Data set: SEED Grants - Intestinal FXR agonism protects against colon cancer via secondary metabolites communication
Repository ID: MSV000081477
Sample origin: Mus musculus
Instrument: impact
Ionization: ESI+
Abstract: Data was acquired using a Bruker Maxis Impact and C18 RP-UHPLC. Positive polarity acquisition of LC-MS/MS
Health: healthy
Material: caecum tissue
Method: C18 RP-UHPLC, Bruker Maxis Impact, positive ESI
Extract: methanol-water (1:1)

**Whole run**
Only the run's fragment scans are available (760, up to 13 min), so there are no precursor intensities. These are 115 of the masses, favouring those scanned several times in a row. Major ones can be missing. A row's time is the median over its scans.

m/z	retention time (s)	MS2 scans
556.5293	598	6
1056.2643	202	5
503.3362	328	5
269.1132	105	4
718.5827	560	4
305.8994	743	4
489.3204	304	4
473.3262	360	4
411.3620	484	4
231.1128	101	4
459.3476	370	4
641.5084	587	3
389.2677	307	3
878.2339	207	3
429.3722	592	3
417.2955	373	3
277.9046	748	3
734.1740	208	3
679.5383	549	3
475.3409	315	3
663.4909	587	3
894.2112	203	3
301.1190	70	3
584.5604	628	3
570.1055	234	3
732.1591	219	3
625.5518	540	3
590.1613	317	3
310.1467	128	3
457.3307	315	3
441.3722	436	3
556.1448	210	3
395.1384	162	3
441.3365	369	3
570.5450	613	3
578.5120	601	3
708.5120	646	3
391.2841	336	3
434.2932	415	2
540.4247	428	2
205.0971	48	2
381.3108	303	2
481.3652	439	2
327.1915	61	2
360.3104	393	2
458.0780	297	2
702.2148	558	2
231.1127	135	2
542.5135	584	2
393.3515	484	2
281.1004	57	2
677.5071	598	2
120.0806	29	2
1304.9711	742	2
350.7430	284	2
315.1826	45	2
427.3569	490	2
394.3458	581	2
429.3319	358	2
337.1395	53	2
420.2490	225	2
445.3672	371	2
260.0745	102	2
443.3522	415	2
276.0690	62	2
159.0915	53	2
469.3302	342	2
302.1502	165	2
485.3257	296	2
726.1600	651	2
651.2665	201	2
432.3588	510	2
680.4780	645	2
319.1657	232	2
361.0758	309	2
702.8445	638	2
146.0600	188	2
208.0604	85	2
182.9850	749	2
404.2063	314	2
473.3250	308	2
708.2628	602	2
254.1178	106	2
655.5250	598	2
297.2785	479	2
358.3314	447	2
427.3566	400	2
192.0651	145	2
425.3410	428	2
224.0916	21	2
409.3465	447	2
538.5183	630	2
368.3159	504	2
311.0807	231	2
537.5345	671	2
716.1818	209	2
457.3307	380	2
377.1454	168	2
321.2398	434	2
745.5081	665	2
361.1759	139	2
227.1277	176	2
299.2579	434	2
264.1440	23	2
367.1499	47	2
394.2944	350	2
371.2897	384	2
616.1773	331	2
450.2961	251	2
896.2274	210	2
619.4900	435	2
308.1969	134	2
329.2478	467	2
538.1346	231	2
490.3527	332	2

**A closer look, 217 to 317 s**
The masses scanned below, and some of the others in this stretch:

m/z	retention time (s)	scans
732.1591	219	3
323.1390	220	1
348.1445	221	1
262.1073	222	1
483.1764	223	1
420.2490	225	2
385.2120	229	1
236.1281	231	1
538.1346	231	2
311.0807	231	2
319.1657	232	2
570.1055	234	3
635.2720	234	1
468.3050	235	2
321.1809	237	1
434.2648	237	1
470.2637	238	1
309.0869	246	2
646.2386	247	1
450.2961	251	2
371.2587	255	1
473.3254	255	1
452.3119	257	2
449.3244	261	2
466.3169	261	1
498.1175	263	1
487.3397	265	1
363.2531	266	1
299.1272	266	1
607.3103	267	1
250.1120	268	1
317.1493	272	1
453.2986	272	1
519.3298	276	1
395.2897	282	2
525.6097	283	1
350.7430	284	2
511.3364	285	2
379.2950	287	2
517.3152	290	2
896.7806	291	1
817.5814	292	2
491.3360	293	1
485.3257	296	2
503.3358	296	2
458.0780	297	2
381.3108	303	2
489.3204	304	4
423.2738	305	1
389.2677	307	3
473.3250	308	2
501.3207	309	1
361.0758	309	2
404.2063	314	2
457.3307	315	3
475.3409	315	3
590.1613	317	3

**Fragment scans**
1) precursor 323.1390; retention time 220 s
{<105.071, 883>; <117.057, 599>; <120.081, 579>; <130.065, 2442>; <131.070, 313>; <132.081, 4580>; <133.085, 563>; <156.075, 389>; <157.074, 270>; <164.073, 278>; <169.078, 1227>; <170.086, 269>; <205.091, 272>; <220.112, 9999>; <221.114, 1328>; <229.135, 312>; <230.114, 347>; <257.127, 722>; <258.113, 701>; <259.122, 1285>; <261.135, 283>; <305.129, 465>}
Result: Ion C19H19N2O3+, likely [M+H]+ of C19H18N2O3; structure open. (p = 0.93).
Structure candidates for C19H18N2O3 [M+H]+, most likely first:
- O=C(CNC(Cc1ccccc1)C(=O)O)c1c[nH]c2ccccc12 (in silico) (0.16)
- not listed (0.84)
Assigned peaks:
- 120.081 C8H10N+
- 130.065 C9H8N+
- 132.081 C9H10N+
- 220.112 C16H14N+
- 257.127 C15H17N2O2+
- 258.113 C15H16NO3+
- 259.122 C18H15N2+
- 305.129 C19H17N2O2+

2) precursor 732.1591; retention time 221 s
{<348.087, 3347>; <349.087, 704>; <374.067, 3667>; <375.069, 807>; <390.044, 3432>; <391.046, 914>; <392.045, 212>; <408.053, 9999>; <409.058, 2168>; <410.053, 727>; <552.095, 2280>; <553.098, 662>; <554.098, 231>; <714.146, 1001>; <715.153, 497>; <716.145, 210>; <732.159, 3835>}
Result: Precursor ion composition C27H33F3NO19+; no structure assigned.
Assigned peaks:
- 408.053 C15H13F3NO9+
- 552.095 C21H21F3NO13+
- 714.146 C27H31F3NO18+
- 732.159 precursor

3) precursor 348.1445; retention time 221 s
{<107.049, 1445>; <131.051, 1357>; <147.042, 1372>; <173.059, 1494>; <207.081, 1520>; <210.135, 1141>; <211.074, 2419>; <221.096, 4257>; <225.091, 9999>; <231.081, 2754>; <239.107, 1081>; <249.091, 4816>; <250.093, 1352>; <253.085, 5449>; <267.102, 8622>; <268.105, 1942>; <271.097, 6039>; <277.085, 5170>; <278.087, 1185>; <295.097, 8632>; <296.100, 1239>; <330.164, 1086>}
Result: Ion C18H22NO6+, likely [M+NH4]+ of C18H18O6; structure open. (p = 0.96).
Assigned peaks:
- 107.049 C7H7O+
- 173.059 C11H9O2+
- 207.081 C15H11O+
- 221.096 C16H13O+
- 225.091 C15H13O2+
- 239.107 C16H15O2+
- 249.091 C17H13O2+
- 253.085 C16H13O3+
- 267.102 C17H15O3+
- 271.097 C16H15O4+
- 277.085 C18H13O3+
- 295.097 C18H15O4+

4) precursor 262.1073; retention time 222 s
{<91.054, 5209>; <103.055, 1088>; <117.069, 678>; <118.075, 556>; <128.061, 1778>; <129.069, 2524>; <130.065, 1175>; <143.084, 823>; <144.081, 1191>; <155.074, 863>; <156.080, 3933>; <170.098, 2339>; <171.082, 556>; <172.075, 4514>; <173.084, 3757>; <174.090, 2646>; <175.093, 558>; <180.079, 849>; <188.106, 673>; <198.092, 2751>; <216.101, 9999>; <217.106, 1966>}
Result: Ion C14H16NO4+, likely [M+H]+ of C14H15NO4; structure open. (p = 0.90).
Assigned peaks:
- 91.054 C7H7+
- 103.055 C8H7+
- 117.069 C9H9+
- 128.061 C10H8+•
- 129.069 C10H9+
- 130.065 C9H8N+
- 144.081 C10H10N+
- 156.080 C11H10N+
- 172.075 C11H10NO+
- 173.084 C11H11NO+•
- 188.106 C12H14NO+
- 198.092 C13H12NO+
- 216.101 C13H14NO2+

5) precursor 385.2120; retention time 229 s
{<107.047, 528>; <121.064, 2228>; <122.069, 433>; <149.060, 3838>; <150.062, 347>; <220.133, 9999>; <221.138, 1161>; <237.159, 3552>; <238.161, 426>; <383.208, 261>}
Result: The ion is C22H29N2O4+. (p = 0.99).
Assigned peaks:
- 121.064 C8H9O+
- 149.060 C9H9O2+
- 220.133 C13H18NO2+
- 237.159 C13H21N2O2+

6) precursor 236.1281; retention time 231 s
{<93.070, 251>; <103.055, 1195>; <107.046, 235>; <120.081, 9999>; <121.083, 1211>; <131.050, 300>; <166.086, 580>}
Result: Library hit: Phe-C4:0; C13H17NO3; [M+H]+; CCCC(=O)NC(Cc1ccccc1)C(=O)O.
Assigned peaks:
- 93.070 C7H9+ (piece *Cc1ccccc1)
- 120.081 C8H10N+ phenylalanine immonium
- 166.086 C9H12NO2+ (piece *NC(Cc1ccccc1)C(=O)O)

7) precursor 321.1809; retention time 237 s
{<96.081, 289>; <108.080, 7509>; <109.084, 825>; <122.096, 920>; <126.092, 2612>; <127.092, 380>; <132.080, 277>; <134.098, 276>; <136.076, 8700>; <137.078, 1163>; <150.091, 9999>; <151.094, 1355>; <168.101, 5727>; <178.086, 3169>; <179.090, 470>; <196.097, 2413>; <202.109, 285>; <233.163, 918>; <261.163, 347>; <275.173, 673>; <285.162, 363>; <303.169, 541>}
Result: Ion C17H25N2O4+, likely [M+H]+ of C17H24N2O4; structure open. (p = 0.89).
Assigned peaks:
- 108.080 C7H10N+
- 122.096 C8H12N+
- 126.092 C7H12NO+
- 136.076 C8H10NO+
- 150.091 C9H12NO+
- 168.101 C9H14NO2+
- 178.086 C10H12NO2+
- 196.097 C10H14NO3+
- 303.169 C17H23N2O3+

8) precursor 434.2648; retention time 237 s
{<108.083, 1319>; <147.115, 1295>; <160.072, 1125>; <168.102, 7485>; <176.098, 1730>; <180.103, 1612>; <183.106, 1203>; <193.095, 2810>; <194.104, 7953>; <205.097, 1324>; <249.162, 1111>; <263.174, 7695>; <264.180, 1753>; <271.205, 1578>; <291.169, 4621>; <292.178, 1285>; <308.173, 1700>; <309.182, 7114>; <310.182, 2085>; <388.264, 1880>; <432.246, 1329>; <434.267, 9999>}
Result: The ion is C23H36N3O5+. (p = 0.94).
Assigned peaks:
- 160.072 C5H10N3O3+
- 168.102 C9H14NO2+
- 180.103 C10H14NO2+
- 194.104 C10H14N2O2+•
- 205.097 C11H13N2O2+
- 263.174 C15H23N2O2+
- 264.180 C12H26NO5+
- 271.205 C19H27O+
- 292.178 C16H24N2O3+•
- 308.173 C16H24N2O4+•
- 434.267 precursor

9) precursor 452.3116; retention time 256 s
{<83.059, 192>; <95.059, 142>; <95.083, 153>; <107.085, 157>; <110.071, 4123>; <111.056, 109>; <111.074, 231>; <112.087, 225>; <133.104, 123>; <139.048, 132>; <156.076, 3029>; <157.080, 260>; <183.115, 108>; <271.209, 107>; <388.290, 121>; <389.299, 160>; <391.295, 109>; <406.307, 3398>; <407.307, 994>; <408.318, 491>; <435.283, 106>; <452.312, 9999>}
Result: Ion C24H42N3O5+, likely [M+H]+ of C24H41N3O5; structure open. (p = 0.93). Likely class: Carboxylic acids and derivatives.
Structure candidates for C24H41N3O5 [M+H]+, most likely first:
- O=C(O)CCCCCCCCCCCCCCCCC(=O)NC(Cc1cnc[nH]1)C(=O)O (in silico) (0.12)
- O=C(CCCCCCCC1OC1CCCCCCCCO)NC(Cc1cnc[nH]1)C(=O)O (in silico) (0.04)
- not listed (0.84)
Assigned peaks:
- 83.059 C4H7N2+
- 110.071 C5H8N3+
- 112.087 C5H10N3+
- 156.076 C6H10N3O2+
- 406.307 C23H40N3O3+
- 452.312 precursor

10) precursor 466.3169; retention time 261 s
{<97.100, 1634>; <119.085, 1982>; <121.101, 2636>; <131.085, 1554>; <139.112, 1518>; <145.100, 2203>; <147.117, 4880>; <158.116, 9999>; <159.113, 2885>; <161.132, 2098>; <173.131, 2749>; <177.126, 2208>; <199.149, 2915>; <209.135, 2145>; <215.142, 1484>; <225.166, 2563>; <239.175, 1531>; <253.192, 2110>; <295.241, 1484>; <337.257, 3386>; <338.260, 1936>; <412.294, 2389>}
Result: The ion is C26H44NO6+. (p = 0.95).
Assigned peaks:
- 119.085 C9H11+
- 121.101 C9H13+
- 131.085 C10H11+
- 139.112 C9H15O+
- 145.100 C11H13+
- 147.117 C11H15+
- 158.116 C8H16NO2+
- 161.132 C12H17+
- 173.131 C13H17+
- 177.126 C12H17O+
- 215.142 C15H19O+
- 337.257 C17H37O6+
- 338.260 C24H34O+•

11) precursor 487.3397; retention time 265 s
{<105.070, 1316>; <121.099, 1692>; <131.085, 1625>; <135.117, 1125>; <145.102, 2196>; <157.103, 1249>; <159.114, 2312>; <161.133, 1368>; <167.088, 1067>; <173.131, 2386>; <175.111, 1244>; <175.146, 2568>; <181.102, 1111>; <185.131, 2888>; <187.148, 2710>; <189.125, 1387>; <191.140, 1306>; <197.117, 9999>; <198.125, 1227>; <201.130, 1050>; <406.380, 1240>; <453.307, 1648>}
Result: Small ions: 161.133 C12H17+, 135.117 C10H15+, 131.085 C10H11+, 105.070 C8H9+.

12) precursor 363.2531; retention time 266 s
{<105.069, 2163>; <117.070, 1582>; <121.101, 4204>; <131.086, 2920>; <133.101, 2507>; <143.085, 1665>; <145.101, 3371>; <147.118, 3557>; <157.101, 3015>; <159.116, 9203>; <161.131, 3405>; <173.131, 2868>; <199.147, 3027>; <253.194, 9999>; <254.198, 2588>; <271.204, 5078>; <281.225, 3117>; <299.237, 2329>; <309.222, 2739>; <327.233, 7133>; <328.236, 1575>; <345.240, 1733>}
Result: Ion C22H35O4+, likely [M+H]+ of C22H34O4; structure open. (p = 0.83). Likely class: Steroids and steroid derivatives.
Structure candidates, most likely first:
- Dinorhyocholic acid, CC(C(=O)O)C1CCC2C3C(O)C(O)C4CC(O)CCC4(C)C3CCC12C as [M+H-H2O]+ (0.12)
- CC1C(=O)OC2CC3C4CCC5CC(O)C(O)CC5(C)C4CCC3(C)C21 as [M+H]+ (0.09)
- CC(C(=O)O)C1CCC2C3CCC4CC(O)CCC4(C)C3C(=O)CC12C as [M+H]+ (0.08)
- Dinoravicholic acid, CC(C(=O)O)C1C(O)CC2C3C(O)CC4CC(O)CCC4(C)C3CCC21C as [M+H-H2O]+ (0.07)
- not listed (0.64)
Assigned peaks:
- 105.069 C8H9+
- 117.070 C9H9+
- 121.101 C9H13+
- 131.086 C10H11+
- 133.101 C10H13+
- 143.085 C11H11+
- 145.101 C11H13+
- 157.101 C12H13+
- 159.116 C12H15+
- 199.147 C15H19+
- 253.194 C19H25+
- 271.204 C19H27O+
- 281.225 C21H29+
- 299.237 C21H31O+
- 309.222 C22H29O+
- 327.233 C22H31O2+

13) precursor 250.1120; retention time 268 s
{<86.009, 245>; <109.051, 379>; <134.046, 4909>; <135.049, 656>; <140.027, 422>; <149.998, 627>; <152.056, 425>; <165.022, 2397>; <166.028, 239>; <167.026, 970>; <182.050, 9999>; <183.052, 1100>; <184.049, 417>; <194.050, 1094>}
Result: Ion C11H16N5S+, likely [M+H]+ of C11H15N5S; structure open. (p = 0.97). Likely class: Imidazopyrimidines.
Structure candidates for C11H15N5S [M+H]+, most likely first:
- N-(3-methylbut-2-enyl)-2-methylsulfanyl-7H-purin-6-amine, CSc1nc(NCC=C(C)C)c2[nH]cnc2n1 (0.34)
- not listed (0.66)
Assigned peaks:
- 134.046 C5H4N5+
- 140.027 C5H6N3S+
- 165.022 C6H5N4S+
- 182.050 C6H8N5S+
- 194.050 C7H8N5S+

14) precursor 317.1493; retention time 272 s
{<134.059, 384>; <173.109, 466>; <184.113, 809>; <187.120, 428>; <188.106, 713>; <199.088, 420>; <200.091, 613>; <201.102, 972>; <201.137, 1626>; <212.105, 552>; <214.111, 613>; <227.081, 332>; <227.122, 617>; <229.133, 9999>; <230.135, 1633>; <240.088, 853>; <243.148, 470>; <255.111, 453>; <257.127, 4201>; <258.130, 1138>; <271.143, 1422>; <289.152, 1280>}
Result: Ion C17H21N2O4+, likely [M+H]+ of C17H20N2O4; structure open. (p = 0.95).
Assigned peaks:
- 188.106 C12H14NO+
- 200.091 C9H14NO4+
- 201.102 C12H13N2O+
- 229.133 C14H17N2O+
- 243.148 C15H19N2O+
- 255.111 C15H15N2O2+
- 257.127 C15H17N2O2+
- 271.143 C16H19N2O2+

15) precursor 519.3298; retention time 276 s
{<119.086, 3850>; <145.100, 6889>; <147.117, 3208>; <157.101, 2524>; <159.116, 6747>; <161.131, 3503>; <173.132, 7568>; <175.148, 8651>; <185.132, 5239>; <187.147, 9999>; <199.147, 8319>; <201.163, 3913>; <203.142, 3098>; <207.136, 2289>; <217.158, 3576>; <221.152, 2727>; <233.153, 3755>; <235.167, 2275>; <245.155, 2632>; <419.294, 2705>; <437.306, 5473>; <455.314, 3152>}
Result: Ion C30H47O7+, likely [M+H]+ of C30H46O7; structure open. (p = 0.98). Likely class: Prenol lipids.
Assigned peaks:
- 119.086 C9H11+
- 147.117 C11H15+
- 157.101 C12H13+
- 159.116 C12H15+
- 173.132 C13H17+
- 175.148 C13H19+
- 185.132 C14H17+
- 187.147 C14H19+
- 199.147 C15H19+
- 201.163 C15H21+
- 203.142 C14H19O+
- 217.158 C15H21O+
- 233.153 C15H21O2+
- 419.294 C29H39O2+
- 437.306 C29H41O3+
- 455.314 C29H43O4+

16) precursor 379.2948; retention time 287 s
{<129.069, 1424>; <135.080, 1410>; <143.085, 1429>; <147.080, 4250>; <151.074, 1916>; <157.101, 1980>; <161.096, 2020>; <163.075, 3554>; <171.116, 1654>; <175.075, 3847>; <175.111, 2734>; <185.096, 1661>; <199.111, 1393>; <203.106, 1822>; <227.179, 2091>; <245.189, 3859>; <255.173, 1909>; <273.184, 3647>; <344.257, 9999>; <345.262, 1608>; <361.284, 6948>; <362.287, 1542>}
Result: Ion formula probably C22H39N2O3+. (p = 0.54).
Assigned peaks:
- 129.069 C10H9+
- 135.080 C9H11O+
- 143.085 C11H11+
- 147.080 C10H11O+
- 151.074 C9H11O2+
- 157.101 C12H13+
- 161.096 C11H13O+
- 163.075 C10H11O2+
- 171.116 C13H15+
- 175.075 C11H11O2+
- 175.111 C12H15O+
- 185.096 C13H13O+
- 199.111 C14H15O+
- 203.106 C13H15O2+
- 245.189 C17H25O+
- 344.257 C22H34NO2+
- 361.284 C22H37N2O2+

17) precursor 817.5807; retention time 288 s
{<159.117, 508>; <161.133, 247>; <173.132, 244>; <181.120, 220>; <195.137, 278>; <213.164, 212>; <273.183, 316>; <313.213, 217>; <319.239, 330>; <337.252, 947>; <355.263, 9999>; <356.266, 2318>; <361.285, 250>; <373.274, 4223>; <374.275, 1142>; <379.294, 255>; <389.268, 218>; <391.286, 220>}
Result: The ion is C48H81O10+. (p = 1.00). Likely class: Steroids and steroid derivatives.
Assigned peaks:
- 159.117 C12H15+
- 337.252 C24H33O+
- 355.263 C24H35O2+
- 373.274 C24H37O3+

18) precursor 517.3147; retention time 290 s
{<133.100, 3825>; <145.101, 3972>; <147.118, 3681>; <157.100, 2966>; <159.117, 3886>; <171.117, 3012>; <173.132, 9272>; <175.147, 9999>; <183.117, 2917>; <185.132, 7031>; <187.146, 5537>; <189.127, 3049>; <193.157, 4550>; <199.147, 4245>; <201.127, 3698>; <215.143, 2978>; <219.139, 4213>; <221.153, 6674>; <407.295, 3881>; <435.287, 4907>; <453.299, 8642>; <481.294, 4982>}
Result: Ion C30H45O7+, likely [M+H]+ of C30H44O7; structure open. (p = 0.94).
Assigned peaks:
- 145.101 C11H13+
- 157.100 C12H13+
- 159.117 C12H15+
- 171.117 C13H15+
- 173.132 C13H17+
- 175.147 C13H19+
- 183.117 C14H15+
- 185.132 C14H17+
- 189.127 C13H17O+
- 199.147 C15H19+
- 201.127 C14H17O+
- 215.143 C15H19O+
- 221.153 C14H21O2+
- 407.295 C28H39O2+
- 435.287 C29H39O3+
- 453.299 C29H41O4+
- 481.294 C30H41O5+

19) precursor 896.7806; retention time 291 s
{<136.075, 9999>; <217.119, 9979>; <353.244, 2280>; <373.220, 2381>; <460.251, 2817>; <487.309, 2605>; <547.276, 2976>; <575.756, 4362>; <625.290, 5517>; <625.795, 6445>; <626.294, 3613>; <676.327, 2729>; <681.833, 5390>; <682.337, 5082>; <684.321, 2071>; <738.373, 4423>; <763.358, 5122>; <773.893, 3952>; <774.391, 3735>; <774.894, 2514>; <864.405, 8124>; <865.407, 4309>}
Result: No annotation.

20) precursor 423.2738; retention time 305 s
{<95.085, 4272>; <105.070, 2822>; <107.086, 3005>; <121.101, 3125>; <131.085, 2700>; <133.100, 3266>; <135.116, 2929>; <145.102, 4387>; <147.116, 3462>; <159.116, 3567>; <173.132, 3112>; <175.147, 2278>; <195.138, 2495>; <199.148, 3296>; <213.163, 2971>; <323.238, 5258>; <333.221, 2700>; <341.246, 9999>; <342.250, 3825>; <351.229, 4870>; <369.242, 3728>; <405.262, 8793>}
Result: Ion C24H39O6+, likely [M+H]+ of C24H38O6; structure open. (p = 0.94).
Assigned peaks:
- 95.085 C7H11+
- 105.070 C8H9+
- 107.086 C8H11+
- 121.101 C9H13+
- 131.085 C10H11+
- 135.116 C10H15+
- 145.102 C11H13+
- 147.116 C11H15+
- 159.116 C12H15+
- 173.132 C13H17+
- 195.138 C12H19O2+
- 199.148 C15H19+
- 213.163 C16H21+
- 333.221 C24H29O+
- 341.246 C23H33O2+
- 369.242 C24H33O3+
- 405.262 C24H37O5+

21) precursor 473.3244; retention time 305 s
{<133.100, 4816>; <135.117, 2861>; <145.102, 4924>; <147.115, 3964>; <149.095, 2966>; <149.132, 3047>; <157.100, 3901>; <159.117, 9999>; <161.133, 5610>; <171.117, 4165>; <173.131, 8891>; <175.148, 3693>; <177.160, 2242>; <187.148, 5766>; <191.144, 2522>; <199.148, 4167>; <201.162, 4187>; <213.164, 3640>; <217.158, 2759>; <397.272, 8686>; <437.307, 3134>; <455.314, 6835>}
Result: Level 3: related to the [M+H]+ ion of Dumortierigenin, CC1(C)CC(O)C23CC(OC2=O)C2(C)C(=CCC4C5(C)CCC(O)C(C)(C)C5CCC42C)C3C1, with +O -CH2 (+1.9793 Da). Likely C29H44O5, observed as [M+H]+. Treat the relationship as a lead only.
Assigned peaks:
- 133.100 C10H13+
- 135.117 C10H15+
- 145.102 C11H13+
- 149.132 C11H17+
- 157.100 C12H13+
- 159.117 C12H15+
- 161.133 C12H17+
- 171.117 C13H15+
- 173.131 C13H17+
- 175.148 C13H19+
- 187.148 C14H19+
- 199.148 C15H19+
- 213.164 C16H21+
- 217.158 C15H21O+

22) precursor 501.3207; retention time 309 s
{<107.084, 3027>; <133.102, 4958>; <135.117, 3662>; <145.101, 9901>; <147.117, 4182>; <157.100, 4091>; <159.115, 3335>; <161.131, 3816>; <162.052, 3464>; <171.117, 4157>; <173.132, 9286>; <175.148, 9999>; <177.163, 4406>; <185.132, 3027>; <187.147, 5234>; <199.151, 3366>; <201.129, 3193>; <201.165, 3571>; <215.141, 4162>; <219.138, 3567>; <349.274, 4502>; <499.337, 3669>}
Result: Ion C30H45O6+, likely [M+H]+ of C30H44O6; structure open. (p = 0.72).
Assigned peaks:
- 107.084 C8H11+
- 135.117 C10H15+
- 145.101 C11H13+
- 147.117 C11H15+
- 157.100 C12H13+
- 161.131 C12H17+
- 171.117 C13H15+
- 173.132 C13H17+
- 175.148 C13H19+
- 177.163 C13H21+
- 185.132 C14H17+
- 187.147 C14H19+
- 219.138 C14H19O2+
- 349.274 C22H37O3+

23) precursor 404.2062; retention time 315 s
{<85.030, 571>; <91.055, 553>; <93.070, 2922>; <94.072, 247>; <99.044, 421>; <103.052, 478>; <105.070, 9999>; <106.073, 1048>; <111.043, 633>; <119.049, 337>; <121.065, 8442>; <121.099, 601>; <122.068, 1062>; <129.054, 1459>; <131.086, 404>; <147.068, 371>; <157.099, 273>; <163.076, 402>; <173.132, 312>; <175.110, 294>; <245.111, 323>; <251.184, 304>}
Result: Ion C22H30NO6+, likely [M+NH4]+ of C22H26O6; structure open. (p = 0.92).
Structure candidates for C22H26O6 [M+NH4]+, most likely first:
- Cc1ccc(C2OC3COC(c4ccc(C)cc4)OC3C(C(O)CO)O2)cc1 (0.47)
- Cc1ccc(C2OCC(C(O)C(O)C3COC(c4ccc(C)cc4)O3)O2)cc1 (0.09)
- Cc1ccccc1C1OC2COC(c3ccccc3C)OC2C(C(O)CO)O1 (0.04)
- Cc1ccc(C2OCC(C3OC(c4ccc(C)cc4)OC3C(O)CO)O2)cc1 (0.03)
- not listed (0.37)
Assigned peaks:
- 91.055 C7H7+
- 93.070 C7H9+
- 99.044 C5H7O2+
- 105.070 C8H9+
- 121.065 C8H9O+
- 129.054 C6H9O3+
- 131.086 C10H11+
- 163.076 C10H11O2+

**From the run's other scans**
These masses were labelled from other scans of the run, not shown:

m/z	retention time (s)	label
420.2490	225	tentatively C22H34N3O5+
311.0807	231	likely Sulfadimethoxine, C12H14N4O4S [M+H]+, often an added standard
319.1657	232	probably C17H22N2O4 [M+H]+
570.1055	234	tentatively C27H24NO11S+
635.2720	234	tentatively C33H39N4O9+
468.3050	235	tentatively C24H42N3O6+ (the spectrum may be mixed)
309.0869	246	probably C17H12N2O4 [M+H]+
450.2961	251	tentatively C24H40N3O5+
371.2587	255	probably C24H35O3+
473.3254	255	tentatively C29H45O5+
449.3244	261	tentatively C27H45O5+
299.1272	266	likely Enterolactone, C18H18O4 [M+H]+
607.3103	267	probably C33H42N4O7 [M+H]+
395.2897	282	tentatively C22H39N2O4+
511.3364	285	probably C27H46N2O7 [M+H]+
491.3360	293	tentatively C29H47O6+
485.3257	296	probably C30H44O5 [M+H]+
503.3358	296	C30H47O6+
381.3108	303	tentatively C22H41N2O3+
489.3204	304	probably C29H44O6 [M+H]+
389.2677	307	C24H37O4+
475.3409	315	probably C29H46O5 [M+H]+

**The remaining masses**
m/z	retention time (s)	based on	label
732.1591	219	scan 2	C27H33F3NO19+
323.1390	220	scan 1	probably C19H18N2O3 [M+H]+
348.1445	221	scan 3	probably C18H18O6 [M+NH4]+
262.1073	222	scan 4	probably C14H15NO4 [M+H]+
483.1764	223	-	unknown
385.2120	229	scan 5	C22H29N2O4+
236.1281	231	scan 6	putatively Phe-C4:0, C13H17NO3 [M+H]+
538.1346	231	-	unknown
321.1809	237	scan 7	probably C17H24N2O4 [M+H]+
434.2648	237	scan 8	C23H36N3O5+
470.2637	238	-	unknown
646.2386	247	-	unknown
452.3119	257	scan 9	probably C24H41N3O5 [M+H]+
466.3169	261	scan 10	C26H44NO6+
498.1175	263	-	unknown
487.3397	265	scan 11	unknown
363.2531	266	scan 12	probably C22H34O4 [M+H]+
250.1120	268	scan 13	probably C11H15N5S [M+H]+
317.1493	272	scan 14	probably C17H20N2O4 [M+H]+
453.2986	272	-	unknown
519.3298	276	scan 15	probably C30H46O7 [M+H]+
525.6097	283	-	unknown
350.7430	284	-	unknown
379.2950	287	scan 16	tentatively C22H39N2O3+
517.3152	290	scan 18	probably C30H44O7 [M+H]+
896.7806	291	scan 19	unknown
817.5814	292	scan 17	C48H81O10+
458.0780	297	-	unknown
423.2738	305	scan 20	probably C24H38O6 [M+H]+
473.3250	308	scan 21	probably C29H44O5 [M+H]+
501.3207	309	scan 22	probably C30H44O6 [M+H]+
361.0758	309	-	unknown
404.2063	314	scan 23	probably C22H26O6 [M+NH4]+
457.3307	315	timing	probably [M+H-H2O]+ of the molecule that gives 475.3409 (C29H46O5)
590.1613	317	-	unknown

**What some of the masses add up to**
- At 315 s, 2 masses probably come from one molecule, C29H46O5: 475.3409 [M+H]+ and 457.3307 [M+H-H2O]+.